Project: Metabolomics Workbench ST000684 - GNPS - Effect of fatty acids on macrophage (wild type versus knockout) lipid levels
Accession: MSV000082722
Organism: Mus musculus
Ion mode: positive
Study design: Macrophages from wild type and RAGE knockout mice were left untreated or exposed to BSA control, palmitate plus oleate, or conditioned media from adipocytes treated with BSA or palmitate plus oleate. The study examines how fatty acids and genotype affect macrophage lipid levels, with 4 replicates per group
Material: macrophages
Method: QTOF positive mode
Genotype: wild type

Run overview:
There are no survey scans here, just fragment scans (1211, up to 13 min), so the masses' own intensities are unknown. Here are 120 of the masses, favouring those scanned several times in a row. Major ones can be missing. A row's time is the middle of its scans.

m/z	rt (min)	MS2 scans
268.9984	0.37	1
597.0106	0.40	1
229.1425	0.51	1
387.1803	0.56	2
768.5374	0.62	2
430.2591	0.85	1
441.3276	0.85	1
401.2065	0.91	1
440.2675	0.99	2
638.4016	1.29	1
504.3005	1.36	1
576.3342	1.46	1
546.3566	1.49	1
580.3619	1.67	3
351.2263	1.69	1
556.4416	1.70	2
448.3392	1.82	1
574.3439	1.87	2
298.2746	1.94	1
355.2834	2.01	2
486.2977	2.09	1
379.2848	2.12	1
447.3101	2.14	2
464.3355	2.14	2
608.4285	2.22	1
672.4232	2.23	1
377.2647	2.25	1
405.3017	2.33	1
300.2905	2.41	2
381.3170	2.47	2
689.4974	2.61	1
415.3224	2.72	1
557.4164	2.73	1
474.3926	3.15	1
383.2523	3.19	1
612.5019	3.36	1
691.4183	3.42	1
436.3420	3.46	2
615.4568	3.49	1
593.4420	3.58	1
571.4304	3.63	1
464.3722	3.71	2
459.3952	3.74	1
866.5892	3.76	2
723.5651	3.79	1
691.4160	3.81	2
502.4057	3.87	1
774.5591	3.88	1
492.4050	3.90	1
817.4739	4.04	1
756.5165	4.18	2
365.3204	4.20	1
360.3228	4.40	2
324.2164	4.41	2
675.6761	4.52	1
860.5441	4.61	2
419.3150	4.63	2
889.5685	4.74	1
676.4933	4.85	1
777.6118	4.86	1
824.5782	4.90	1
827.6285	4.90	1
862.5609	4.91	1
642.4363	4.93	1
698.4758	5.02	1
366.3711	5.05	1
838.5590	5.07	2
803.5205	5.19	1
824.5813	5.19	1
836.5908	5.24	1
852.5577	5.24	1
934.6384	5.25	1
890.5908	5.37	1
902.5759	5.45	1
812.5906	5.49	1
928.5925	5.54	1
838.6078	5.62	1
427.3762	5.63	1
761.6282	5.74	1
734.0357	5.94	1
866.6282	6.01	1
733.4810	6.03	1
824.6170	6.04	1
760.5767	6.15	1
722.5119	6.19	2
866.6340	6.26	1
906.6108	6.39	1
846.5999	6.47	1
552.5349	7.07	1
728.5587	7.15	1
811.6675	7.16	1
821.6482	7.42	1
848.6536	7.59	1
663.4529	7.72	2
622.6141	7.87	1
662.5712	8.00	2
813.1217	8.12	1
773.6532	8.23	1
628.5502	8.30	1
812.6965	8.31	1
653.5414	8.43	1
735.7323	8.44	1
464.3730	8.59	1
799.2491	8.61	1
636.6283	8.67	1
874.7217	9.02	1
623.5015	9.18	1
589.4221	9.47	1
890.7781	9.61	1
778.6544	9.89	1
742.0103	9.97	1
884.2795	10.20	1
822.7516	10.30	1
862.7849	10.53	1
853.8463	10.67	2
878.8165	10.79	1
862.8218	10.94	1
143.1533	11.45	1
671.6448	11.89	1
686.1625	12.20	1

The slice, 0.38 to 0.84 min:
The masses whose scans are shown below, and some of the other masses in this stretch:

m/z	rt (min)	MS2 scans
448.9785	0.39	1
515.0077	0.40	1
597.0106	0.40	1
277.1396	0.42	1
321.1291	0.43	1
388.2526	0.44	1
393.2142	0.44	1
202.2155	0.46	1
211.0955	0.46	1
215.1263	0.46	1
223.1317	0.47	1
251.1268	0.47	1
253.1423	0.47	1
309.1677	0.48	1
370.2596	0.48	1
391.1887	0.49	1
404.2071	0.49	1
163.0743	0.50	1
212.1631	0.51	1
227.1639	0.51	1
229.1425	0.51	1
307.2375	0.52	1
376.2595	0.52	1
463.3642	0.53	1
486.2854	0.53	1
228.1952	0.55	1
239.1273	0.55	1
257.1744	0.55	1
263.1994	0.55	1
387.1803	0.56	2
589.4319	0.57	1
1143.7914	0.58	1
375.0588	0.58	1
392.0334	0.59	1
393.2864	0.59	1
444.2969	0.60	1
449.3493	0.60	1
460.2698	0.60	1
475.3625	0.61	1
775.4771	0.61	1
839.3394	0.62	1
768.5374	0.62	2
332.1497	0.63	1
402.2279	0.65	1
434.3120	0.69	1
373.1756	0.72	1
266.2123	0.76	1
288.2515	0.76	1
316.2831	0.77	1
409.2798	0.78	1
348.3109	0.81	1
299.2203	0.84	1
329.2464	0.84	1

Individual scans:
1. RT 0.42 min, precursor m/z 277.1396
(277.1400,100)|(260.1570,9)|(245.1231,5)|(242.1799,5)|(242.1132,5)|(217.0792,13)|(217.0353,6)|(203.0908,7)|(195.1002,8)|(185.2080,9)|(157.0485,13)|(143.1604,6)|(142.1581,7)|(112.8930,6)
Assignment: Fragments with one fitting formula: 142.1581 C9H20N+.

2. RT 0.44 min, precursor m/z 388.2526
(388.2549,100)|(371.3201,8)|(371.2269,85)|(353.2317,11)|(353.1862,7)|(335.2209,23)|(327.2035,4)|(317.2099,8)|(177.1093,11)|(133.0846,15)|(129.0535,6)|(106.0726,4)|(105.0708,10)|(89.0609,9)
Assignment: Likely Octaethylene glycol, OCCOCCOCCOCCOCCOCCOCCOCCO (C16H34O9, [M+NH4]+).
Annotated peaks: 105.0708 C8H9+; 129.0535 C6H9O3+; 371.2269 C16H35O9+ (loss of NH3); 388.2549 precursor
Structure candidates for C16H34O9 [M+NH4]+, most likely first: Octaethylene glycol, OCCOCCOCCOCCOCCOCCOCCOCCO 0.81; other 0.19

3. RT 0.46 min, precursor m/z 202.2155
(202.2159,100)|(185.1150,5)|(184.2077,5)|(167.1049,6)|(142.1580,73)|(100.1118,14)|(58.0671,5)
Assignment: Tentative composition C12H28NO+. This spectrum alone may not be enough to confirm it.
Annotated peaks: 100.1118 C6H14N+ (loss of C6H14O); 142.1580 C9H20N+ (loss of C3H8O); 202.2159 precursor

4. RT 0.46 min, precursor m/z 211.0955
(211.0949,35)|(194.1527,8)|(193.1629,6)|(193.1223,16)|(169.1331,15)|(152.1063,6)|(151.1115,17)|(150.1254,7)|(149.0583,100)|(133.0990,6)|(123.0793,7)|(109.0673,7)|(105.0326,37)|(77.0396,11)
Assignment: Tentative composition C11H15O4+.

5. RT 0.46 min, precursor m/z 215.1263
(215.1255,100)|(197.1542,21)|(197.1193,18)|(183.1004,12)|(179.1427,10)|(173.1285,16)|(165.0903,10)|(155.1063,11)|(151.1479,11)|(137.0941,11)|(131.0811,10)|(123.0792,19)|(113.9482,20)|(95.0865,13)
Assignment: Precursor loses CH4O to 183.1004, C2H4O2 to 155.1063.

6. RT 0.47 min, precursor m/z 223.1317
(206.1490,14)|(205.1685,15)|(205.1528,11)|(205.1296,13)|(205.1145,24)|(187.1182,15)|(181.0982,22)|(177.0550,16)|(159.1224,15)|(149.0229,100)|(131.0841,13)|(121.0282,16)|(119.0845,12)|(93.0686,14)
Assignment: No annotation.

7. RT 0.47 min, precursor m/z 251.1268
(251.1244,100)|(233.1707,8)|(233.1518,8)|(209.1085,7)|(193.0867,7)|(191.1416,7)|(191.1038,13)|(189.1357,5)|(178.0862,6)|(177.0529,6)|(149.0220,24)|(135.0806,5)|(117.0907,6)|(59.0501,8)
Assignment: Fragments with one fitting formula: 135.0806 C9H11O+, 59.0501 C3H7O+.

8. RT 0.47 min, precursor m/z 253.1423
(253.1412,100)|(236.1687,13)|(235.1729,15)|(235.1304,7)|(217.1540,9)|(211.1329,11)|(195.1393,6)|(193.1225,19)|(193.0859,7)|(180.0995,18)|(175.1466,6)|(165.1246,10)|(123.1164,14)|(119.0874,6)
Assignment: Precursor loses C2H2O to 211.1329. Fragments with one fitting formula: 123.1164 C9H15+.

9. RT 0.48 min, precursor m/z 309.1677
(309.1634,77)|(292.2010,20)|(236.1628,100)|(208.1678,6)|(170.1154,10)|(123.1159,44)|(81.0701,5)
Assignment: Tentative composition C15H26NaO5+. This spectrum alone may not be enough to confirm it.
Annotated peaks: 81.0701 C6H9+; 123.1159 C9H15+ (loss of C6H11NaO5); 309.1634 precursor

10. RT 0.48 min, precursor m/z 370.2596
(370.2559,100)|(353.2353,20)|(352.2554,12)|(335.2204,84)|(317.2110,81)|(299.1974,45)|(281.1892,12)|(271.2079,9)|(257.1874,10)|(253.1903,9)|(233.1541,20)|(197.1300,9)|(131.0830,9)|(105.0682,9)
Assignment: No annotation.

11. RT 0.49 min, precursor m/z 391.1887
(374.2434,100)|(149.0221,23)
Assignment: Tentative composition C20H32KO5+. Another ion of the same compound would help confirm this. Much of the strong signal is not assigned to this ion.

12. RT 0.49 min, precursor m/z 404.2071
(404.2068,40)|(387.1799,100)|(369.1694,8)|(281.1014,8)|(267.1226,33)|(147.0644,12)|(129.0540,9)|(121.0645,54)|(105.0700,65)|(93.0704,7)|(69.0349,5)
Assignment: Ion C22H30NO6+, likely [M+NH4]+ of C22H26O6; structure open.
Annotated peaks: 93.0704 C7H9+; 105.0700 C8H9+; 121.0645 C8H9O+; 129.0540 C6H9O3+; 147.0644 C6H11O4+; 267.1226 C14H19O5+ (loss of C8H11NO); 281.1014 C14H17O6+ (loss of C8H13N); 369.1694 C22H25O5+ (loss of H2O + NH3); 387.1799 C22H27O6+ (loss of NH3); 404.2068 precursor
Structure candidates for C22H26O6 [M+NH4]+, most likely first: Cc1ccc(C2OC3COC(c4ccc(C)cc4)OC3C(C(O)CO)O2)cc1 0.47; Cc1cccc(C2OC3COC(c4cccc(C)c4)OC3C(C(O)CO)O2)c1 0.06; Cc1ccccc1C1OC2COC(c3ccccc3C)OC2C(C(O)CO)O1 0.05; Cc1ccc(C2OCC(C3OC(c4ccc(C)cc4)OC3C(O)CO)O2)cc1 0.04; other 0.38

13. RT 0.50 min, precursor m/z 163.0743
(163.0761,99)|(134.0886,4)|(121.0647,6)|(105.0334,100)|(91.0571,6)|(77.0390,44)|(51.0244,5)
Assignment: Composition C10H11O2+; not identified further.
Annotated peaks: 77.0390 C6H5+ (loss of C4H6O2); 105.0334 C7H5O+ (loss of C3H6O); 121.0647 C8H9O+ (loss of C2H2O); 163.0761 precursor
Structure candidates, most likely first: Allyl benzoate, C=CCOC(=O)c1ccccc1 as [M+H]+ 0.32; Benzoylacetone, CC(=O)CC(=O)c1ccccc1 as [M+H]+ 0.07; cyclopropyl benzoate, O=C(OC1CC1)c1ccccc1 as [M+H]+ 0.04; 3-hydroxypropyl benzoate, O=C(OCCCO)c1ccccc1 as [M+H-H2O]+ 0.03; 2-hydroxypropyl benzoate, CC(O)COC(=O)c1ccccc1 as [M+H-H2O]+ 0.03; other 0.51

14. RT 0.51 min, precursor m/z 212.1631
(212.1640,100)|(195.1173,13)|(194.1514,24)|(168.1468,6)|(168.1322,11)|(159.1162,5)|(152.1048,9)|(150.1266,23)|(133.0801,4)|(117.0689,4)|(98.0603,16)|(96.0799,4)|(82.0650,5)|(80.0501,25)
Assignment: Tentative composition C12H22NO2+. This spectrum alone may not be enough to confirm it.
Annotated peaks: 80.0501 C5H6N+ (loss of C7H16O2); 82.0650 C5H8N+ (loss of C7H14O2); 96.0799 C6H10N+ (loss of C6H12O2); 98.0603 C5H8NO+ (loss of C7H14O); 117.0689 C9H9+; 150.1266 C10H16N+ (loss of C2H6O2); 159.1162 C12H15+ (loss of 2 H2O + NH3); 212.1640 precursor

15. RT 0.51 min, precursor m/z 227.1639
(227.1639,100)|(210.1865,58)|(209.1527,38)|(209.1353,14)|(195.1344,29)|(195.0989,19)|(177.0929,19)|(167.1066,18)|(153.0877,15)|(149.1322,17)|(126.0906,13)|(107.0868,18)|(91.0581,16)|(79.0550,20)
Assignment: Composition C13H23O3+; not identified further.

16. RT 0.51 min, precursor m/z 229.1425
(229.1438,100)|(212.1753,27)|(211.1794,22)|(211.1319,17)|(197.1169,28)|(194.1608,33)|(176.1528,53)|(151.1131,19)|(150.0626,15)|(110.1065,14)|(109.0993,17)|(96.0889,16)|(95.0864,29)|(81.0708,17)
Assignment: Tentative composition C12H21O4+.

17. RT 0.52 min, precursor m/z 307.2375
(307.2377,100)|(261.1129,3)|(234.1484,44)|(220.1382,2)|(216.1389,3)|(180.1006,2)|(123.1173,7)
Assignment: Composition C18H31N2O2+; not identified further.
Annotated peaks: 123.1173 C9H15+ (loss of C9H16N2O2); 180.1006 C10H14NO2+ (loss of C8H17N); 234.1484 C14H20NO2+ (loss of C4H11N); 307.2377 precursor
Structure candidates for C18H30N2O2 [M+H]+, most likely first: CC1CCC2C(=O)N(C3CC(C)(C)NC(C)(C)C3)C(=O)C2C1 0.06; CC1(C)CC(=O)C(C=NC2CC(C)(C)NC(C)(C)C2)=C(O)C1 0.06; CC1CCCc2c1c(O)n(C1CC(C)(C)NC(C)(C)C1)c2O 0.05; other 0.83

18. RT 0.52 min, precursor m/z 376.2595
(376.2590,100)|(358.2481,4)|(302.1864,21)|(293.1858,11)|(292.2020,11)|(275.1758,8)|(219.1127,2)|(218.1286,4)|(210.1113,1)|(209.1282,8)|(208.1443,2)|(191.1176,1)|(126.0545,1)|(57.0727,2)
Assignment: Composition C21H34N3O3+; not identified further.
Annotated peaks: 126.0545 C6H8NO2+; 191.1176 C11H15N2O+ (loss of C10H19NO2); 208.1443 C11H18N3O+ (loss of C10H16O2); 209.1282 C11H17N2O2+ (loss of C10H17NO); 210.1113 C11H16NO3+ (loss of C10H18N2); 218.1286 C12H16N3O+ (loss of C9H18O2); 219.1127 C12H15N2O2+ (loss of C9H19NO); 275.1758 C16H23N2O2+ (loss of C5H11NO); 292.2020 C16H26N3O2+ (loss of C5H8O); 293.1858 C16H25N2O3+ (loss of C5H9N); 302.1864 C17H24N3O2+ (loss of C4H10O); 358.2481 C21H32N3O2+ (loss of H2O); 376.2590 precursor

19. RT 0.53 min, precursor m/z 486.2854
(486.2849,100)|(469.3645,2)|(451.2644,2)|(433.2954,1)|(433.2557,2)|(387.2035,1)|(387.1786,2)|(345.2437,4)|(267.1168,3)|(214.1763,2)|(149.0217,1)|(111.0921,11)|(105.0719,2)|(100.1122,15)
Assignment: Fragments with one fitting formula: 111.0921 C6H11N2+, 100.1122 C6H14N+.

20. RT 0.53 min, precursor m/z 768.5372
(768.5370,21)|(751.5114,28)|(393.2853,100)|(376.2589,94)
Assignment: [2M+NH4]+ of C21H33N3O3; best candidate, uncertain: CC(C)(C)C(=O)Nc1cc(NC(=O)C(C)(C)C)cc(NC(=O)C(C)(C)C)c1. Another ion of the same compound would help confirm this.
Annotated peaks: 376.2589 C21H34N3O3+; 393.2853 C21H37N4O3+; 751.5114 C42H67N6O6+ (loss of NH3); 768.5370 precursor

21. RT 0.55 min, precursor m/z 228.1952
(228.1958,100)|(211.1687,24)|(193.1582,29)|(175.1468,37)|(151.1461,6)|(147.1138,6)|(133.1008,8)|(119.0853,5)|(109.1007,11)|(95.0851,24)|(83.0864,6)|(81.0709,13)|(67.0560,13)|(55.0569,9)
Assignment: Composition C13H26NO2+; not identified further.
Annotated peaks: 83.0864 C6H11+ (loss of C7H15NO2); 95.0851 C7H11+ (loss of C6H15NO2); 109.1007 C8H13+ (loss of C5H13NO2); 119.0853 C9H11+; 133.1008 C10H13+; 193.1582 C13H21O+ (loss of H2O + NH3); 211.1687 C13H23O2+ (loss of NH3); 228.1958 precursor

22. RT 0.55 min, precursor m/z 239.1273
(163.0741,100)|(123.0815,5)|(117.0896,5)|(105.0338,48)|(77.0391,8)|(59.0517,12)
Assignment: Composition C13H19O4+; not identified further. This scan alone may not settle the call.

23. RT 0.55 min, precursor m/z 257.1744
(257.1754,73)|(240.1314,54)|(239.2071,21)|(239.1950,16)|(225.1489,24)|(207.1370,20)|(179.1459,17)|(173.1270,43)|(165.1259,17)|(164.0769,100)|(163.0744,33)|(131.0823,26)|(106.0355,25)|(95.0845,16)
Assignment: Precursor loses CH4O to 225.1489.

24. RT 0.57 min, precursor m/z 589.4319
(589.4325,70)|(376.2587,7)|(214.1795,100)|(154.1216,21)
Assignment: Formula candidates: C33H57N4O5+, score 0.10.

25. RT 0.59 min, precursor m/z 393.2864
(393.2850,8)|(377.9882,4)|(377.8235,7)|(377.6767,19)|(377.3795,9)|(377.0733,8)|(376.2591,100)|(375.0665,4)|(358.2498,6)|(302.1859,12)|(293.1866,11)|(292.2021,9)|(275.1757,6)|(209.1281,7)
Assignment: Elutes with scan 20, and the two masses fit one molecule, C21H33N3O3, as [2M+NH4]+ there and [M+NH4]+ here. [M+NH4]+ of C21H33N3O3; best candidate, uncertain: CC(C)(C)C(=O)Nc1cc(NC(=O)C(C)(C)C)cc(NC(=O)C(C)(C)C)c1. Likely class: Benzene and substituted derivatives.
Annotated peaks: 209.1281 C11H17N2O2+ (loss of C10H20N2O); 275.1757 C16H23N2O2+ (loss of C5H14N2O); 292.2021 C16H26N3O2+ (loss of C5H11NO); 293.1866 C16H25N2O3+ (loss of C5H12N2); 302.1859 C19H26O3+•; 358.2498 C21H32N3O2+ (loss of H2O + NH3); 376.2591 C21H34N3O3+ (loss of NH3); 393.2850 precursor
Structure candidates for C21H33N3O3 [M+NH4]+, most likely first: CC(C)(C)C(=O)Nc1cc(NC(=O)C(C)(C)C)cc(NC(=O)C(C)(C)C)c1 0.62; N-[3,5-bis(2-methylbutanoylamino)phenyl]-2-methylbutanamide, CCC(C)C(=O)Nc1cc(NC(=O)C(C)CC)cc(NC(=O)C(C)CC)c1 0.05; other 0.33

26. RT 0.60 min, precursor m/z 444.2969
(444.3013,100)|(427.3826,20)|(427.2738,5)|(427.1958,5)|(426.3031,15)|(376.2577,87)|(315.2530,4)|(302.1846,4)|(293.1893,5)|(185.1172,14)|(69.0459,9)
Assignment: Not annotated.

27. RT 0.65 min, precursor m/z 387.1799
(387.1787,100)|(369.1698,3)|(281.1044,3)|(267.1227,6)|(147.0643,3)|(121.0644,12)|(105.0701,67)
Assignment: Elutes with scan 12, and together they fit one molecule, C22H26O6, as [M+NH4]+ there and [M+H]+ here. That would make the ion C22H27O6+.
Annotated peaks: 105.0701 C8H9+; 121.0644 C8H9O+; 147.0643 C6H11O4+; 267.1227 C14H19O5+ (loss of C8H8O); 369.1698 C22H25O5+ (loss of H2O); 387.1787 precursor

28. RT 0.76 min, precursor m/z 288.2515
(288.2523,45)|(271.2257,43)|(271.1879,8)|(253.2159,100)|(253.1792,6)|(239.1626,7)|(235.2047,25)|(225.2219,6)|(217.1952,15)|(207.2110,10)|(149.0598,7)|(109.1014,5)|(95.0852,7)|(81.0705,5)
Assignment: Ion C16H34NO3+, likely [M+NH4]+ of C16H30O3; structure open.
Annotated peaks: 81.0705 C6H9+; 95.0852 C7H11+; 109.1014 C8H13+; 207.2110 C15H27+; 217.1952 C16H25+; 225.2219 C15H29O+ (loss of CH5NO2); 235.2047 C16H27O+ (loss of 2 H2O + NH3); 253.2159 C16H29O2+ (loss of H2O + NH3); 271.2257 C16H31O3+ (loss of NH3); 288.2523 precursor

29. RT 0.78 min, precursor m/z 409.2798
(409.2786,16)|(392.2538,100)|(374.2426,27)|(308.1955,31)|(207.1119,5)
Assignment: Tentative composition C21H37N4O4+.
Annotated peaks: 207.1119 C11H15N2O2+; 308.1955 C16H26N3O3+ (loss of C5H11NO); 374.2426 C21H32N3O3+ (loss of H2O + NH3); 392.2538 C21H34N3O4+ (loss of NH3); 409.2786 precursor

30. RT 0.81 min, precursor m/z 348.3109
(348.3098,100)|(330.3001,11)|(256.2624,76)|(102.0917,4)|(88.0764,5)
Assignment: Composition C19H42NO4+; not identified further.
Annotated peaks: 88.0764 C4H10NO+; 102.0917 C5H12NO+; 256.2624 C16H34NO+ (loss of C3H8O3); 330.3001 C19H40NO3+ (loss of H2O); 348.3098 precursor

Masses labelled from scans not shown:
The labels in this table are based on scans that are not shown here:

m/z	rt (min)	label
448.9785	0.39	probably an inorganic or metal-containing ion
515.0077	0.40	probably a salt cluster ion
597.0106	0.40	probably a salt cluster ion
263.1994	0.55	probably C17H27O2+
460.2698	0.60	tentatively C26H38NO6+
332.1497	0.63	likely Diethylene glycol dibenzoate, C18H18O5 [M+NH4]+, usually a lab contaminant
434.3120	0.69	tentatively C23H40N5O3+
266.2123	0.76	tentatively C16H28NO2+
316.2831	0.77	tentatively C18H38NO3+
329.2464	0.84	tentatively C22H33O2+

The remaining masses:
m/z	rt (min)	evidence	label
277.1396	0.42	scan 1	unknown
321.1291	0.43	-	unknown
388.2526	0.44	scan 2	likely Octaethylene glycol, C16H34O9 [M+NH4]+, usually a lab contaminant
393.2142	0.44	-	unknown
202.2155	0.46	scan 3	tentatively C12H28NO+
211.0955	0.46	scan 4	tentatively C11H15O4+
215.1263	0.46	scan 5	unknown
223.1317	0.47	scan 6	unknown
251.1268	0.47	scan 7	unknown
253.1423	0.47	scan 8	unknown
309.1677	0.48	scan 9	tentatively C15H26NaO5+
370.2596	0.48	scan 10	unknown
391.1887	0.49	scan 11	tentatively C20H32KO5+ (the spectrum may be mixed)
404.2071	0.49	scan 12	probably C22H26O6 [M+NH4]+
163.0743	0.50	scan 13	C10H11O2+
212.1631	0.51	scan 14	tentatively C12H22NO2+
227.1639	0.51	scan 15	probably C13H23O3+
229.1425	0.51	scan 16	tentatively C12H21O4+
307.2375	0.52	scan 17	C18H31N2O2+
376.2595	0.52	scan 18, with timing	probably [M+H]+ of the molecule that gives 393.2864 (C21H33N3O3), usually a lab contaminant
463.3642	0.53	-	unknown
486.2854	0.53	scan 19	unknown
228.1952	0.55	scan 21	C13H26NO2+
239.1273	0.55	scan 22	probably C13H19O4+
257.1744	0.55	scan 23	unknown
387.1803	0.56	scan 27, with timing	probably [M+H]+ of the molecule that gives 404.2071 (C22H26O6)
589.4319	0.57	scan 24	unknown
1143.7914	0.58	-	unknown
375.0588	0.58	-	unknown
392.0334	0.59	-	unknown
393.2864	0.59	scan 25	tentatively CC(C)(C)C(=O)Nc1cc(NC(=O)C(C)(C)C)cc(NC(=O)C(C)(C)C)c1, C21H33N3O3 [M+NH4]+, usually a lab contaminant
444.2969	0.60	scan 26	unknown
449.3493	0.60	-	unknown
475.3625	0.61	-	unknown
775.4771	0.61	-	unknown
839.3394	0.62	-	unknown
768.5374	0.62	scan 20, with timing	probably [2M+NH4]+ of the molecule that gives 393.2864 (C21H33N3O3), usually a lab contaminant
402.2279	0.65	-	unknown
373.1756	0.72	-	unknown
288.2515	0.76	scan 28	probably C16H30O3 [M+NH4]+
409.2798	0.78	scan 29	tentatively C21H37N4O4+
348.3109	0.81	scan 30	C19H42NO4+
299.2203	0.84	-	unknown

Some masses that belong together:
- At 0.49 min, 2 masses probably come from one molecule, C22H26O6: 404.2071 [M+NH4]+ and 387.1803 [M+H]+.
- At 0.59 min, 3 masses probably come from one molecule, tentatively CC(C)(C)C(=O)Nc1cc(NC(=O)C(C)(C)C)cc(NC(=O)C(C)(C)C)c1 (C21H33N3O3), usually a lab contaminant: 393.2864 [M+NH4]+, 376.2595 [M+H]+ and 768.5374 [2M+NH4]+.